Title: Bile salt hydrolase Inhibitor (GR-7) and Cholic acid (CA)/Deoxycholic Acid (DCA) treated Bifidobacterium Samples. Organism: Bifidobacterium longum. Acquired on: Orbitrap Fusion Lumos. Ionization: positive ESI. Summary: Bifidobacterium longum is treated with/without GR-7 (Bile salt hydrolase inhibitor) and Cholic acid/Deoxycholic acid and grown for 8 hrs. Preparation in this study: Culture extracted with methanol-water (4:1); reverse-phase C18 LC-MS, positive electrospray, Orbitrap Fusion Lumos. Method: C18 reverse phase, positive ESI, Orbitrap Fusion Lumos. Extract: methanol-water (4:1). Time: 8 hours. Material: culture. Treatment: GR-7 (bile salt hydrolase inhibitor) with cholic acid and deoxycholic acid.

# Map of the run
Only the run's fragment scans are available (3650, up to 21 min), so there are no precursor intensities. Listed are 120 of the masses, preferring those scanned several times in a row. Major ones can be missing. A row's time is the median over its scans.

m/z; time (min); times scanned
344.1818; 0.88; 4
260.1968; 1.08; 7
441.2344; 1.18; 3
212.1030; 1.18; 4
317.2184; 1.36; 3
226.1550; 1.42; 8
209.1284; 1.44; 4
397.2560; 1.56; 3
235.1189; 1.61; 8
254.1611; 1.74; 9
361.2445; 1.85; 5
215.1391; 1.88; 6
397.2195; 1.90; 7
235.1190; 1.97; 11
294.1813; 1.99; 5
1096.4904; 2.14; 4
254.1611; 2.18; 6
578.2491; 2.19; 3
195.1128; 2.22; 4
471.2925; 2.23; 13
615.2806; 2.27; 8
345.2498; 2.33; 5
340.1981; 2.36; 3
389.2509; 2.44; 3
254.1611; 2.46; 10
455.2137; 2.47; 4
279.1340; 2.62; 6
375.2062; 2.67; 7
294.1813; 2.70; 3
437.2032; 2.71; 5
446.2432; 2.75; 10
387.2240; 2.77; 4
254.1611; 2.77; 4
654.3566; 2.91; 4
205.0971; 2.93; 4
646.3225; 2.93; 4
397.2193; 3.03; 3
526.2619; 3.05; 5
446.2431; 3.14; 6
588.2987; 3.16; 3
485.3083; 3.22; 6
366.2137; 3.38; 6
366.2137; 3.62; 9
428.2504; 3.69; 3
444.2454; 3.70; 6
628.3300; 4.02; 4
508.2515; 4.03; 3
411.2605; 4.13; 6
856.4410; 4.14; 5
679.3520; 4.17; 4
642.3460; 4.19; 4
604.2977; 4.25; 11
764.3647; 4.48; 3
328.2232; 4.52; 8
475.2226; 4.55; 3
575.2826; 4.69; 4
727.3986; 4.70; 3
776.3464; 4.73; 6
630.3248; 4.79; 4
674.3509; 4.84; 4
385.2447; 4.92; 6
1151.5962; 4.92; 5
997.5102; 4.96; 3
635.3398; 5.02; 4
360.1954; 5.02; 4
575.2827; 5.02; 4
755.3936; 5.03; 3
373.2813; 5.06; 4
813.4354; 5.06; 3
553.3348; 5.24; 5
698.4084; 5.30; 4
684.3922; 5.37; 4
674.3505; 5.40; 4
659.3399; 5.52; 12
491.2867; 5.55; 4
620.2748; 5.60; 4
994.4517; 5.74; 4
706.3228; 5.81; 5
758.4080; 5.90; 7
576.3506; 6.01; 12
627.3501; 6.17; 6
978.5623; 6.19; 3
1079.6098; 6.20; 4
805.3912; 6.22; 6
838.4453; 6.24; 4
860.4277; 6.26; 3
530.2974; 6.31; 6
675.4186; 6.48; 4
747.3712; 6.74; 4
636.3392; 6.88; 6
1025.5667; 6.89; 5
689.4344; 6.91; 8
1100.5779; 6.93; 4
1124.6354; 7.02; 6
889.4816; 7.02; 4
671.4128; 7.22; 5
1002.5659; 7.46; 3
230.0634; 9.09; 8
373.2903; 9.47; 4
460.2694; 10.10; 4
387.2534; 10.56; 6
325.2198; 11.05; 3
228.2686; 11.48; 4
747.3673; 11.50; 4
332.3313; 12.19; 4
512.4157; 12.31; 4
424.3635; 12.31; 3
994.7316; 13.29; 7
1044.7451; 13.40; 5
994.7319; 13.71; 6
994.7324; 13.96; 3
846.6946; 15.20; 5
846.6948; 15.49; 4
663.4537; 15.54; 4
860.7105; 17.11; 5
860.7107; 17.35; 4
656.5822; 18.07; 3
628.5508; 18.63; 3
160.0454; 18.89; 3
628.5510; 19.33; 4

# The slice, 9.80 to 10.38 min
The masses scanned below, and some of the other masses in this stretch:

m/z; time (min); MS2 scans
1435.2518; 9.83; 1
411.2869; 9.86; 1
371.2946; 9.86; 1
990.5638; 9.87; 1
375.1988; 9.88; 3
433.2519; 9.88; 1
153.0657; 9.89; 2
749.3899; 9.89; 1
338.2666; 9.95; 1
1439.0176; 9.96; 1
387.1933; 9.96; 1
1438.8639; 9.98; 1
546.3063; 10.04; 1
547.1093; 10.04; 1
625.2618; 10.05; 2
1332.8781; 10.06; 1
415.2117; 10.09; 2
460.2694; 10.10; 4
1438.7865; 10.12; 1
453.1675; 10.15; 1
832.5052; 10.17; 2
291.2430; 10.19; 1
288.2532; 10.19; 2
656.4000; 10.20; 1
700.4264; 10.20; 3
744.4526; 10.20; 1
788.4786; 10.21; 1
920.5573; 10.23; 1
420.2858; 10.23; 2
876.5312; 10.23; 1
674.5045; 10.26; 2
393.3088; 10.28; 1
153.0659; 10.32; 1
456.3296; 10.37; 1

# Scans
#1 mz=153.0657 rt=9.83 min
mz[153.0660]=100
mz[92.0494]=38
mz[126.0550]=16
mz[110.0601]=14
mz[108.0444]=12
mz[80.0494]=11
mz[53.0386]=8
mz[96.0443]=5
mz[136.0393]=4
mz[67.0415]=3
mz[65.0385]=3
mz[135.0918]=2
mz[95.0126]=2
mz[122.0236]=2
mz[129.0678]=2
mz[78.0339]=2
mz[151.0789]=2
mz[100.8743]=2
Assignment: N1-Methyl-2-pyridone-5-carboxamide, Cn1cc(C(N)=O)ccc1=O or a close isomer (C7H8N2O2, [M+H]+). (p = 0.95). Likely class: Pyridines and derivatives.
Peaks: m/z 53.0386 C4H5+; m/z 65.0385 C5H5+ (loss of C2H4N2O2); m/z 78.0339 C5H4N+ (loss of C2H5NO2); m/z 80.0494 C5H6N+ (loss of C2H3NO2); m/z 92.0494 C6H6N+ (loss of CH3NO2); m/z 95.0126 C5H3O2+ (loss of C2H6N2); m/z 96.0443 C5H6NO+ (loss of C2H3NO); m/z 108.0444 C6H6NO+ (loss of CH3NO); m/z 110.0601 C6H8NO+ (loss of HNCO); m/z 122.0236 C6H4NO2+ (loss of CH5N); m/z 126.0550 C6H8NO2+ (loss of HCN); m/z 136.0393 C7H6NO2+ (loss of NH3); m/z 153.0660 precursor
Candidates for C7H8N2O2 [M+H]+, with the chance of each: N1-Methyl-2-pyridone-5-carboxamide, Cn1cc(C(N)=O)ccc1=O (0.47); other (0.53)

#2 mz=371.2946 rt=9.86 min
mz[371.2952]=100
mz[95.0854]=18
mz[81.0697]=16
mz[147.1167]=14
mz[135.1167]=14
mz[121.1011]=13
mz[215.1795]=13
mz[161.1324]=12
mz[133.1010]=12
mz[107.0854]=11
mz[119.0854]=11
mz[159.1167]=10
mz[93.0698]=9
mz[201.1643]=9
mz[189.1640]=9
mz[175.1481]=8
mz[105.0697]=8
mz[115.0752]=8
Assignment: Ion formula C25H39O2+; adduct and structure open. (p = 1.00).
Peaks: m/z 81.0697 C6H9+; m/z 93.0698 C7H9+; m/z 95.0854 C7H11+; m/z 105.0697 C8H9+; m/z 107.0854 C8H11+; m/z 115.0752 C6H11O2+; m/z 119.0854 C9H11+; m/z 121.1011 C9H13+; m/z 133.1010 C10H13+; m/z 135.1167 C10H15+; m/z 147.1167 C11H15+; m/z 159.1167 C12H15+; m/z 161.1324 C12H17+; m/z 175.1481 C13H19+; m/z 189.1640 C14H21+; m/z 201.1643 C15H21+; m/z 215.1795 C16H23+; m/z 371.2952 precursor

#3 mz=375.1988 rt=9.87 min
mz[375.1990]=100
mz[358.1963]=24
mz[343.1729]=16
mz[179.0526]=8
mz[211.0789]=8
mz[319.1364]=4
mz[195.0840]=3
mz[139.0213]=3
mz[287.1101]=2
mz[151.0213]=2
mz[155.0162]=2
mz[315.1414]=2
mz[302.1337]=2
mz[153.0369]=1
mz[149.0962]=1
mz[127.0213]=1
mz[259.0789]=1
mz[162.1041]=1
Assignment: Reads as iron adduct ion (FeC18H38NOCl+). (p = 0.62)

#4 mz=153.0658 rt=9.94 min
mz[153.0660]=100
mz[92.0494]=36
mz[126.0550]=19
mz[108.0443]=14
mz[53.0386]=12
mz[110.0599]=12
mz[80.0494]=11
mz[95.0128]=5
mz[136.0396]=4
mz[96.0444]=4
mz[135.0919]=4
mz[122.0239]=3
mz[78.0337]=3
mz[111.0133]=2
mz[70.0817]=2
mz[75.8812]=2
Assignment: [M+H]+ of C7H8N2O2; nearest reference Cn1ccc(=O)c(C(=N)O)c1, or a close isomer.
Peaks: m/z 53.0386 C4H5+; m/z 78.0337 C5H4N+ (loss of C2H5NO2); m/z 80.0494 C5H6N+ (loss of C2H3NO2); m/z 92.0494 C6H6N+ (loss of CH3NO2); m/z 95.0128 C5H3O2+ (loss of C2H6N2); m/z 108.0443 C6H6NO+ (loss of CH3NO); m/z 136.0396 C7H6NO2+ (loss of NH3); m/z 153.0660 precursor

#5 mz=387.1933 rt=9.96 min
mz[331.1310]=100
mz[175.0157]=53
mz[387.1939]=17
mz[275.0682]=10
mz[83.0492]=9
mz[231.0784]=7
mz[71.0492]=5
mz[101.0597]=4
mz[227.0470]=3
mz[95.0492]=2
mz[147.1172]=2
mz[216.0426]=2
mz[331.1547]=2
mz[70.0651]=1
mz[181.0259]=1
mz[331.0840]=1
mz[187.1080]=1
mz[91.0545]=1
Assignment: Losses from the precursor: C4H8 to 331.1310. Tentative formulas, best first: C19H32O6P+, score 0.56. If right, neutral C19H31O6P, [M+H]+. Assuming C19H32O6P+: fragments: 331.1310 C15H24O6P+, 275.0682 C11H16O6P+, 231.0784 C10H16O4P+, 175.0157 C6H8O4P+, 83.0492 C5H7O+, 71.0492 C4H7O+.

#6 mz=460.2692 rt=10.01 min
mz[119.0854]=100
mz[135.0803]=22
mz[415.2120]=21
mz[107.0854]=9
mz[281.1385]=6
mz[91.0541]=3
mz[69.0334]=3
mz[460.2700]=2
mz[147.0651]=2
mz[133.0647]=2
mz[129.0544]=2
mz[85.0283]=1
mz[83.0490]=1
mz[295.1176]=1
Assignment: Losses from the precursor: C2H7N to 415.2120. Tentative formulas, best first: C26H38NO6+, score 0.90. Assuming C26H38NO6+: assigned ions: 415.2120 C24H31O6+, 281.1385 C15H21O5+, 135.0803 C9H11O+, 119.0854 C9H11+, 107.0854 C8H11+.

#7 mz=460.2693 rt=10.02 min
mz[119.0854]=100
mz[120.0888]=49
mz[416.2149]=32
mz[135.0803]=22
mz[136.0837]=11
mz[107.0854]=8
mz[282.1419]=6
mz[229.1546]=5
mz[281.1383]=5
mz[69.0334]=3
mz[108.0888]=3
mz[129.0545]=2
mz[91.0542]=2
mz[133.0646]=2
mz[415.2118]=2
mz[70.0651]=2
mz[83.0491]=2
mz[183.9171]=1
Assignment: By mass alone: 135.0803 C9H11O+, 119.0854 C9H11+, 107.0854 C8H11+.

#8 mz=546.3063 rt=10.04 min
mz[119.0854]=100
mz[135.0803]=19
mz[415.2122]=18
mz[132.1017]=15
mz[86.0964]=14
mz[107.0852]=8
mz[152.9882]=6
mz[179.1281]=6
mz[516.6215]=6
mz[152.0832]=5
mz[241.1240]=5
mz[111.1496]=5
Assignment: Tentative formulas, best first: C30H44NO8+, score 0.80. Assuming C30H44NO8+: peaks explained: 415.2122 C24H31O6+, 179.1281 C8H19O4+, 135.0803 C9H11O+, 132.1017 C6H14NO2+, 119.0854 C9H11+, 107.0852 C8H11+, 86.0964 C5H12N+.

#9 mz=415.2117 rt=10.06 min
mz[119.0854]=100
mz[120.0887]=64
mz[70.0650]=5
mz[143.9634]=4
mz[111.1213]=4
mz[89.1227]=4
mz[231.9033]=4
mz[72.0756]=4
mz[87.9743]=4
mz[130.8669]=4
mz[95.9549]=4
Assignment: Tentative composition C24H31O6+. (p = 0.66).
Peaks: m/z 119.0854 C9H11+
Candidates for C24H32O7 [M+H-H2O]+, with the chance of each: Schizandrin, COc1cc2c(c(OC)c1OC)-c1c(cc(OC)c(OC)c1OC)CC(C)(O)C(C)C2 (0.29); other (0.71)

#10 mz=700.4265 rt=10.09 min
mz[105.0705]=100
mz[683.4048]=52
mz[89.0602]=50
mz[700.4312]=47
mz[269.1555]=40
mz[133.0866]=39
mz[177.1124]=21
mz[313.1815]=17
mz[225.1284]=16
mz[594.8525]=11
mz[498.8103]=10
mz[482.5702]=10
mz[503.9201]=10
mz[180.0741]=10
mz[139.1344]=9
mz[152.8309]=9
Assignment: C36H62NO12+; most likely C36H58O12 as [M+NH4]+. No structure assigned. (p = 0.76).
Peaks: m/z 89.0602 C4H9O2+; m/z 105.0705 C8H9+; m/z 133.0866 C6H13O3+; m/z 177.1124 C8H17O4+; m/z 313.1815 C23H23N+•; m/z 700.4312 precursor
Candidates for C36H58O12 [M+NH4]+, with the chance of each: CC(c1ccccc1)c1ccc(OCCOCCOCCOCCOCCOCCOCCOCCOCCOCCOCCO)cc1 (in silico) (0.09); OCCOCCOCCOCCOCCOCCOCCOCCOCCOCCOCCOc1ccc(CCc2ccccc2)cc1 (in silico) (0.04); other (0.87)

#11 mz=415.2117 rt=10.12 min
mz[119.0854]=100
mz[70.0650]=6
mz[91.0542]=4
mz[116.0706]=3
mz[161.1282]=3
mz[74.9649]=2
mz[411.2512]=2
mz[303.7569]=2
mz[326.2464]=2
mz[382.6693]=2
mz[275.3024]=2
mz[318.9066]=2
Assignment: Ion formula C24H31O6+; adduct and structure open. (p = 0.93).
Peaks: m/z 91.0542 C7H7+; m/z 119.0854 C9H11+
Candidates, with the chance of each: Schizandrin, COc1cc2c(c(OC)c1OC)-c1c(cc(OC)c(OC)c1OC)CC(C)(O)C(C)C2 as [M+H-H2O]+ (0.29); CCc1ccc(C2OC3COC(c4ccc(CC)cc4)OC3C(C(O)CO)O2)cc1 as [M+H]+ (0.05); other (0.66)

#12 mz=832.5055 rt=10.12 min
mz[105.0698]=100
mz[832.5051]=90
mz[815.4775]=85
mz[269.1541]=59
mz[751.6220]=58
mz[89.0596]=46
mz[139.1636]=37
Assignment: C42H74NO15+; most likely C42H70O15 as [M+NH4]+. No structure assigned. This scan alone may not settle the call. (p = 0.77).
Peaks: m/z 89.0596 C4H9O2+; m/z 105.0698 C8H9+; m/z 269.1541 C18H21O2+; m/z 815.4775 C42H71O15+ (loss of NH3); m/z 832.5051 precursor

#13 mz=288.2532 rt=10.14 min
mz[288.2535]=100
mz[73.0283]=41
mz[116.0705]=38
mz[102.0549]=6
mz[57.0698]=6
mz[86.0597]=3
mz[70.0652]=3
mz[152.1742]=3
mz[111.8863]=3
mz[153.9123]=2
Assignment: Ion formula C16H34NO3+; adduct and structure open. (p = 0.99).
Peaks: m/z 57.0698 C4H9+; m/z 70.0652 C4H8N+; m/z 73.0283 C3H5O2+; m/z 86.0597 C4H8NO+; m/z 102.0549 C4H8NO2+; m/z 116.0705 C5H10NO2+; m/z 288.2535 precursor

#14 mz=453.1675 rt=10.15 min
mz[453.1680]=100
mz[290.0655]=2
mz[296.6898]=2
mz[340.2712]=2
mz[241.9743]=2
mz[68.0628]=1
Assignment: Tentative composition C24H30KO6+. This ion alone may not settle the call.

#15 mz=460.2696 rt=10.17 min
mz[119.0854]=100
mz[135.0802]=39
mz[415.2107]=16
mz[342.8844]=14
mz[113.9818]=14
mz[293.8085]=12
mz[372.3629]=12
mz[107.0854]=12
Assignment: Losses from the precursor: C2H7N to 415.2107. Tentative formulas, best first: C26H38NO6+, score 0.79. Assuming C26H38NO6+: fragment formulas: 415.2107 C24H31O6+, 135.0802 C9H11O+, 119.0854 C9H11+, 113.9818 C3NO4+, 107.0854 C8H11+.

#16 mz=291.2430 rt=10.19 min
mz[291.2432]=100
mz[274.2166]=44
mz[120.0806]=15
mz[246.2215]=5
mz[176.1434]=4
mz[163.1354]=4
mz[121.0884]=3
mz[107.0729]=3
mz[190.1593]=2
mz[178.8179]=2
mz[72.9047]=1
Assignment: C18H31N2O+; most likely C18H30N2O as [M+H]+. No structure assigned. (p = 0.76).
Peaks: m/z 120.0806 C8H10N+; m/z 176.1434 C12H18N+; m/z 190.1593 C13H20N+; m/z 246.2215 C17H28N+ (loss of CH3NO); m/z 274.2166 C18H28NO+ (loss of NH3); m/z 291.2432 precursor

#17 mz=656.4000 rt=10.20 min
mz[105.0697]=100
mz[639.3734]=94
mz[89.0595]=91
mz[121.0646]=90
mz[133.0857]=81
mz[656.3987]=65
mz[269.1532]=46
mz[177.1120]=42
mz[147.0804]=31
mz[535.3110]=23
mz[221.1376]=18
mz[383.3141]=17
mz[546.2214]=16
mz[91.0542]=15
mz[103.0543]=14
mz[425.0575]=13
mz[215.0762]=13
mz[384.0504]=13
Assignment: C34H58NO11+; most likely C34H54O11 as [M+NH4]+. No structure assigned. (p = 0.92).
Peaks: m/z 89.0595 C4H9O2+; m/z 91.0542 C7H7+; m/z 103.0543 C8H7+; m/z 105.0697 C8H9+; m/z 121.0646 C8H9O+; m/z 133.0857 C6H13O3+; m/z 147.0804 C10H11O+; m/z 177.1120 C8H17O4+; m/z 215.0762 C6H15O8+; m/z 221.1376 C10H21O5+; m/z 269.1532 C18H21O2+; m/z 535.3110 C26H47O11+; m/z 639.3734 C34H55O11+ (loss of NH3); m/z 656.3987 precursor
Candidates for C34H54O11 [M+NH4]+, with the chance of each: CC(c1ccccc1)c1ccc(OCCOCCOCCOCCOCCOCCOCCOCCOCCOCCO)cc1 (in silico) (0.11); other (0.89)

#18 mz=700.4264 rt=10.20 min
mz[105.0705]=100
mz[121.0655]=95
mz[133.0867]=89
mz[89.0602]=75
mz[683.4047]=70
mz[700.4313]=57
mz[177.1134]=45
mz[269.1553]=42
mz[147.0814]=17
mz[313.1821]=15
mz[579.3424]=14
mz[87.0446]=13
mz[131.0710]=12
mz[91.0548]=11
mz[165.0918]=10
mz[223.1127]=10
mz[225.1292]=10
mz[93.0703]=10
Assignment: Unknown.

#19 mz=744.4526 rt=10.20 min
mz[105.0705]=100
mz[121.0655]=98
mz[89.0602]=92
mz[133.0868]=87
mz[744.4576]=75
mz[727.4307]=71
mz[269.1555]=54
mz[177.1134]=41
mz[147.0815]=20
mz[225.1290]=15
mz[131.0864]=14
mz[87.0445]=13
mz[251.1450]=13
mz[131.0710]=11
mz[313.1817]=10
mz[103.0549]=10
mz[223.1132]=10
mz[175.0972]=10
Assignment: Not annotated.

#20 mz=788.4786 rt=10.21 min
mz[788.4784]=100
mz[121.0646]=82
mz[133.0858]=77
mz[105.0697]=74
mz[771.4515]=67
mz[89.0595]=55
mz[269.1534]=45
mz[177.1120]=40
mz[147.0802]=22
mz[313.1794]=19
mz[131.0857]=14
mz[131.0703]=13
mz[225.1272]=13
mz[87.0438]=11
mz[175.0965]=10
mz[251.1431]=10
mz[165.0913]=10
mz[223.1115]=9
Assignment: C40H70NO14+; most likely C40H66O14 as [M+NH4]+. No structure assigned. (p = 0.77).
Peaks: m/z 87.0438 C4H7O2+; m/z 89.0595 C4H9O2+; m/z 105.0697 C8H9+; m/z 121.0646 C8H9O+; m/z 131.0703 C6H11O3+; m/z 131.0857 C10H11+; m/z 133.0858 C6H13O3+; m/z 147.0802 C10H11O+; m/z 165.0913 C10H13O2+; m/z 175.0965 C8H15O4+; m/z 177.1120 C8H17O4+; m/z 223.1115 C16H15O+; m/z 225.1272 C16H17O+; m/z 251.1431 C18H19O+; m/z 269.1534 C18H21O2+; m/z 313.1794 C20H25O3+; m/z 771.4515 C40H67O14+ (loss of NH3); m/z 788.4784 precursor

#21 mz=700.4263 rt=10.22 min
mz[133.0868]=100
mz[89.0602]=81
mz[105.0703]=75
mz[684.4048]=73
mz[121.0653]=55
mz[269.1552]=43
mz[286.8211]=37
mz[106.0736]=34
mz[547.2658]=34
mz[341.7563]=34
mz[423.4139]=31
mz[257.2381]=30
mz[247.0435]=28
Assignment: Ion formula C36H62NO12+; adduct and structure open. This scan alone may not settle the call.

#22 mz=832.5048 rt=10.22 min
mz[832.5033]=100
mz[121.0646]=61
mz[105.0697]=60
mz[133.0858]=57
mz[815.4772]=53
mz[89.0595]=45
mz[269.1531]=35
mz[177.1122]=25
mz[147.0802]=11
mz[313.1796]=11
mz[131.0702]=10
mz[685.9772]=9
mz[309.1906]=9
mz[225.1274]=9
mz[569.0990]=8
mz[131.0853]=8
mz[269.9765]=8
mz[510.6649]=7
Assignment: C42H74NO15+; most likely C42H70O15 as [M+NH4]+. No structure assigned. (p = 0.80).
Peaks: m/z 89.0595 C4H9O2+; m/z 105.0697 C8H9+; m/z 121.0646 C8H9O+; m/z 131.0702 C6H11O3+; m/z 131.0853 C10H11+; m/z 133.0858 C6H13O3+; m/z 147.0802 C10H11O+; m/z 177.1122 C8H17O4+; m/z 225.1274 C16H17O+; m/z 269.1531 C18H21O2+; m/z 309.1906 C14H29O7+; m/z 313.1796 C20H25O3+; m/z 815.4772 C42H71O15+ (loss of NH3); m/z 832.5033 precursor

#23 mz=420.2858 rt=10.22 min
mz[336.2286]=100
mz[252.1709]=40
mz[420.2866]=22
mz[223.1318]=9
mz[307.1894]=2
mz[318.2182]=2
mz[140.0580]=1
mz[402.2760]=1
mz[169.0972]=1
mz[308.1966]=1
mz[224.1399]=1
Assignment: Tentative composition C23H38N3O4+. (p = 0.79).
Peaks: m/z 252.1709 C13H22N3O2+; m/z 336.2286 C18H30N3O3+ (loss of C5H8O); m/z 420.2866 precursor

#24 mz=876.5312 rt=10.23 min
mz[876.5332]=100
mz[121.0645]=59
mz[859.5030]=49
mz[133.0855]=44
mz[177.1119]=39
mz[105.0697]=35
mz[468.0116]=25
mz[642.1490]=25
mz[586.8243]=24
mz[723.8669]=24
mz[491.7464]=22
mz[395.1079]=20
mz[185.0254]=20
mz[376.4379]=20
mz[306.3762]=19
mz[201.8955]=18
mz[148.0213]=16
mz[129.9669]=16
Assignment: Tentative composition C44H78NO16+. This scan alone may not settle the call. (p = 0.69).
Peaks: m/z 105.0697 C8H9+; m/z 121.0645 C8H9O+; m/z 133.0855 C6H13O3+; m/z 177.1119 C8H17O4+; m/z 859.5030 C44H75O16+ (loss of NH3); m/z 876.5332 precursor

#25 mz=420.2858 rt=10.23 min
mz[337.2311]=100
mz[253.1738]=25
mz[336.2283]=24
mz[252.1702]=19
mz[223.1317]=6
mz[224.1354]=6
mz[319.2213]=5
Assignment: Tentative composition C23H38N3O4+. This scan alone may not settle the call. Much of the strong signal is not assigned to this ion.

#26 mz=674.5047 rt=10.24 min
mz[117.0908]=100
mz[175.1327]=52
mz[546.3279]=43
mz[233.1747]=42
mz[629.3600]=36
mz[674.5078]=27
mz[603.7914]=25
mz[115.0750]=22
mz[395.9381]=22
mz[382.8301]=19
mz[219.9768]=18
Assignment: [M+NH4]+ of C33H68O12; best candidate, uncertain: PPG (11), CC(O)COC(C)COC(C)COC(C)COC(C)COC(C)COC(C)COC(C)COC(C)COC(C)COC(C)CO. (p = 0.66). Likely class: Organooxygen compounds. This scan alone may not settle the call.
Peaks: m/z 115.0750 C6H11O2+; m/z 117.0908 C6H13O2+; m/z 175.1327 C9H19O3+; m/z 233.1747 C12H25O4+; m/z 674.5078 precursor
Candidates for C33H68O12 [M+NH4]+, with the chance of each: PPG (11), CC(O)COC(C)COC(C)COC(C)COC(C)COC(C)COC(C)COC(C)COC(C)COC(C)COC(C)CO (0.66); other (0.34)

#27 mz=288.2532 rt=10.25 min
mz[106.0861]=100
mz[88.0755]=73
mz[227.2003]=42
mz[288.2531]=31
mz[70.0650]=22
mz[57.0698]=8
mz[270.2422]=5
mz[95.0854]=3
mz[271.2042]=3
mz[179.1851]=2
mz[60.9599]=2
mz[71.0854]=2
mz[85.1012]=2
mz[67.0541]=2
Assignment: Putatively Lauryl diethanolamide (C16H33NO3, [M+H]+): CCCCCCCCCCCC(=O)N(CCO)CCO Chain, branch and double-bond positions are not determined.
Peaks: m/z 57.0698 C4H9+; m/z 67.0541 C5H7+; m/z 70.0650 C4H8N+; m/z 71.0854 C5H11+; m/z 85.1012 C6H13+; m/z 88.0755 C4H10NO+; m/z 95.0854 C7H11+; m/z 106.0861 C4H12NO2+; m/z 227.2003 C14H27O2+ (loss of C2H7NO); m/z 270.2422 C16H32NO2+ (loss of H2O); m/z 288.2531 precursor

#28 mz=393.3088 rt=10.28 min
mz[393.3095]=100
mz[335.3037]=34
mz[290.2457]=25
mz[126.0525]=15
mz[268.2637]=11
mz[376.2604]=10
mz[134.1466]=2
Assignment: [M+Na]+ of C21H42N2O3; probably Myristamidopropyl betaine, CCCCCCCCCCCCCC(=O)NCCC[N+](C)(C)CC(=O)[O-] or a near isomer. (p = 0.73).
Peaks: m/z 126.0525 C4H9NNaO2+; m/z 268.2637 C17H34NO+; m/z 290.2457 C17H33NNaO+; m/z 335.3037 C19H40N2NaO+ (loss of C2H2O2); m/z 393.3095 precursor

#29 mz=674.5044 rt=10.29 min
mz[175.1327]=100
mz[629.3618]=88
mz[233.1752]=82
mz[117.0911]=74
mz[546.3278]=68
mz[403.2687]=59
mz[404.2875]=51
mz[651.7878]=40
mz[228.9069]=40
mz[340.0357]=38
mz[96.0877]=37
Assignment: Ion formula C33H72NO12+; adduct and structure open. This scan alone may not settle the call.

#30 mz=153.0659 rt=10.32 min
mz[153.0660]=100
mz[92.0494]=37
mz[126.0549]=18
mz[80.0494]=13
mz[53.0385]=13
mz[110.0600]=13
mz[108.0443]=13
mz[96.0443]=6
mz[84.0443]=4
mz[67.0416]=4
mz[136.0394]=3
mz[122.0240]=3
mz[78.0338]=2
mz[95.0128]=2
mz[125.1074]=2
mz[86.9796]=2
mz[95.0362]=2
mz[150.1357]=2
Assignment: N1-Methyl-2-pyridone-5-carboxamide, Cn1cc(C(N)=O)ccc1=O or a close isomer (C7H8N2O2, [M+H]+). (p = 0.96). Likely class: Pyridines and derivatives.
Peaks: m/z 53.0385 C4H5+; m/z 78.0338 C5H4N+ (loss of C2H5NO2); m/z 80.0494 C5H6N+ (loss of C2H3NO2); m/z 84.0443 C4H6NO+ (loss of C3H3NO); m/z 92.0494 C6H6N+ (loss of CH3NO2); m/z 95.0128 C5H3O2+ (loss of C2H6N2); m/z 96.0443 C5H6NO+ (loss of C2H3NO); m/z 108.0443 C6H6NO+ (loss of CH3NO); m/z 110.0600 C6H8NO+ (loss of HNCO); m/z 122.0240 C6H4NO2+ (loss of CH5N); m/z 126.0549 C6H8NO2+ (loss of HCN); m/z 136.0394 C7H6NO2+ (loss of NH3); m/z 153.0660 precursor
Candidates for C7H8N2O2 [M+H]+, with the chance of each: N1-Methyl-2-pyridone-5-carboxamide, Cn1cc(C(N)=O)ccc1=O (0.47); other (0.53)

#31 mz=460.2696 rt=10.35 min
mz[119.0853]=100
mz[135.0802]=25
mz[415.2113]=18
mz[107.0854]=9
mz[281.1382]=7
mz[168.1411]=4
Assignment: Losses from the precursor: C2H7N to 415.2113. Tentative formulas, best first: C26H38NO6+, score 0.87. Assuming C26H38NO6+: peaks explained: 415.2113 C24H31O6+, 281.1382 C15H21O5+, 135.0802 C9H11O+, 119.0853 C9H11+, 107.0854 C8H11+.

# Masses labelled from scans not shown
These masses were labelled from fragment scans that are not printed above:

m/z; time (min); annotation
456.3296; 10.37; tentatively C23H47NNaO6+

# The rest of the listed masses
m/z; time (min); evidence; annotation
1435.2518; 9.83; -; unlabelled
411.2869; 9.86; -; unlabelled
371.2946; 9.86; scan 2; C25H39O2+
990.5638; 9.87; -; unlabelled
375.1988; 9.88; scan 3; probably an iron adduct ion
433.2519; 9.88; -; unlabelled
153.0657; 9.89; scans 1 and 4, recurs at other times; N1-Methyl-2-pyridone-5-carboxamide or an isomer, C7H8N2O2 [M+H]+ (perhaps background, or a peak's tail)
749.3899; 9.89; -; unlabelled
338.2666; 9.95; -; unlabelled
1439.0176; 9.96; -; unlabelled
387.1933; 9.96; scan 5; unlabelled
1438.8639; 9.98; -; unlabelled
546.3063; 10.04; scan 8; unlabelled
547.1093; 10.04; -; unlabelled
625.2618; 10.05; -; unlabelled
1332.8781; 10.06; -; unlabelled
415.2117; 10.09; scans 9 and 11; tentatively C24H31O6+
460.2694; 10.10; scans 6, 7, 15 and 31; unlabelled
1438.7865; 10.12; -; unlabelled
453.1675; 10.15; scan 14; tentatively C24H30KO6+
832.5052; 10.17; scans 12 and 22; probably C42H70O15 [M+NH4]+, in a PEG-type series, so probably a contaminant
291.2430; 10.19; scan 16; probably C18H30N2O [M+H]+
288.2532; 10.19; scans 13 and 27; putatively Lauryl diethanolamide or an isomer, C16H33NO3 [M+H]+, usually a lab contaminant
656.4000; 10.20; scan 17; probably C34H54O11 [M+NH4]+, in a PEG-type series, so probably a contaminant
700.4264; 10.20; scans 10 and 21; probably C36H58O12 [M+NH4]+, in a PEG-type series, so probably a contaminant
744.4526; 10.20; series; probably a PEG-type polymer or detergent, one of a series with steps of C2H4O
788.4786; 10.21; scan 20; probably C40H66O14 [M+NH4]+, in a PEG-type series, so probably a contaminant
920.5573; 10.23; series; probably a PEG-type polymer or detergent, one of a series with steps of C2H4O
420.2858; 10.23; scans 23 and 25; tentatively C23H38N3O4+
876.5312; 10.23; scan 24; tentatively C44H78NO16+, in a PEG-type series, so probably a contaminant
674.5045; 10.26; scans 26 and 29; tentatively PPG (11), C33H68O12 [M+NH4]+, usually a lab contaminant
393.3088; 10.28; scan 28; likely Myristamidopropyl betaine or an isomer, C21H42N2O3 [M+Na]+, usually a lab contaminant
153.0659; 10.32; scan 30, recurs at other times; N1-Methyl-2-pyridone-5-carboxamide or an isomer, C7H8N2O2 [M+H]+ (perhaps background, or a peak's tail)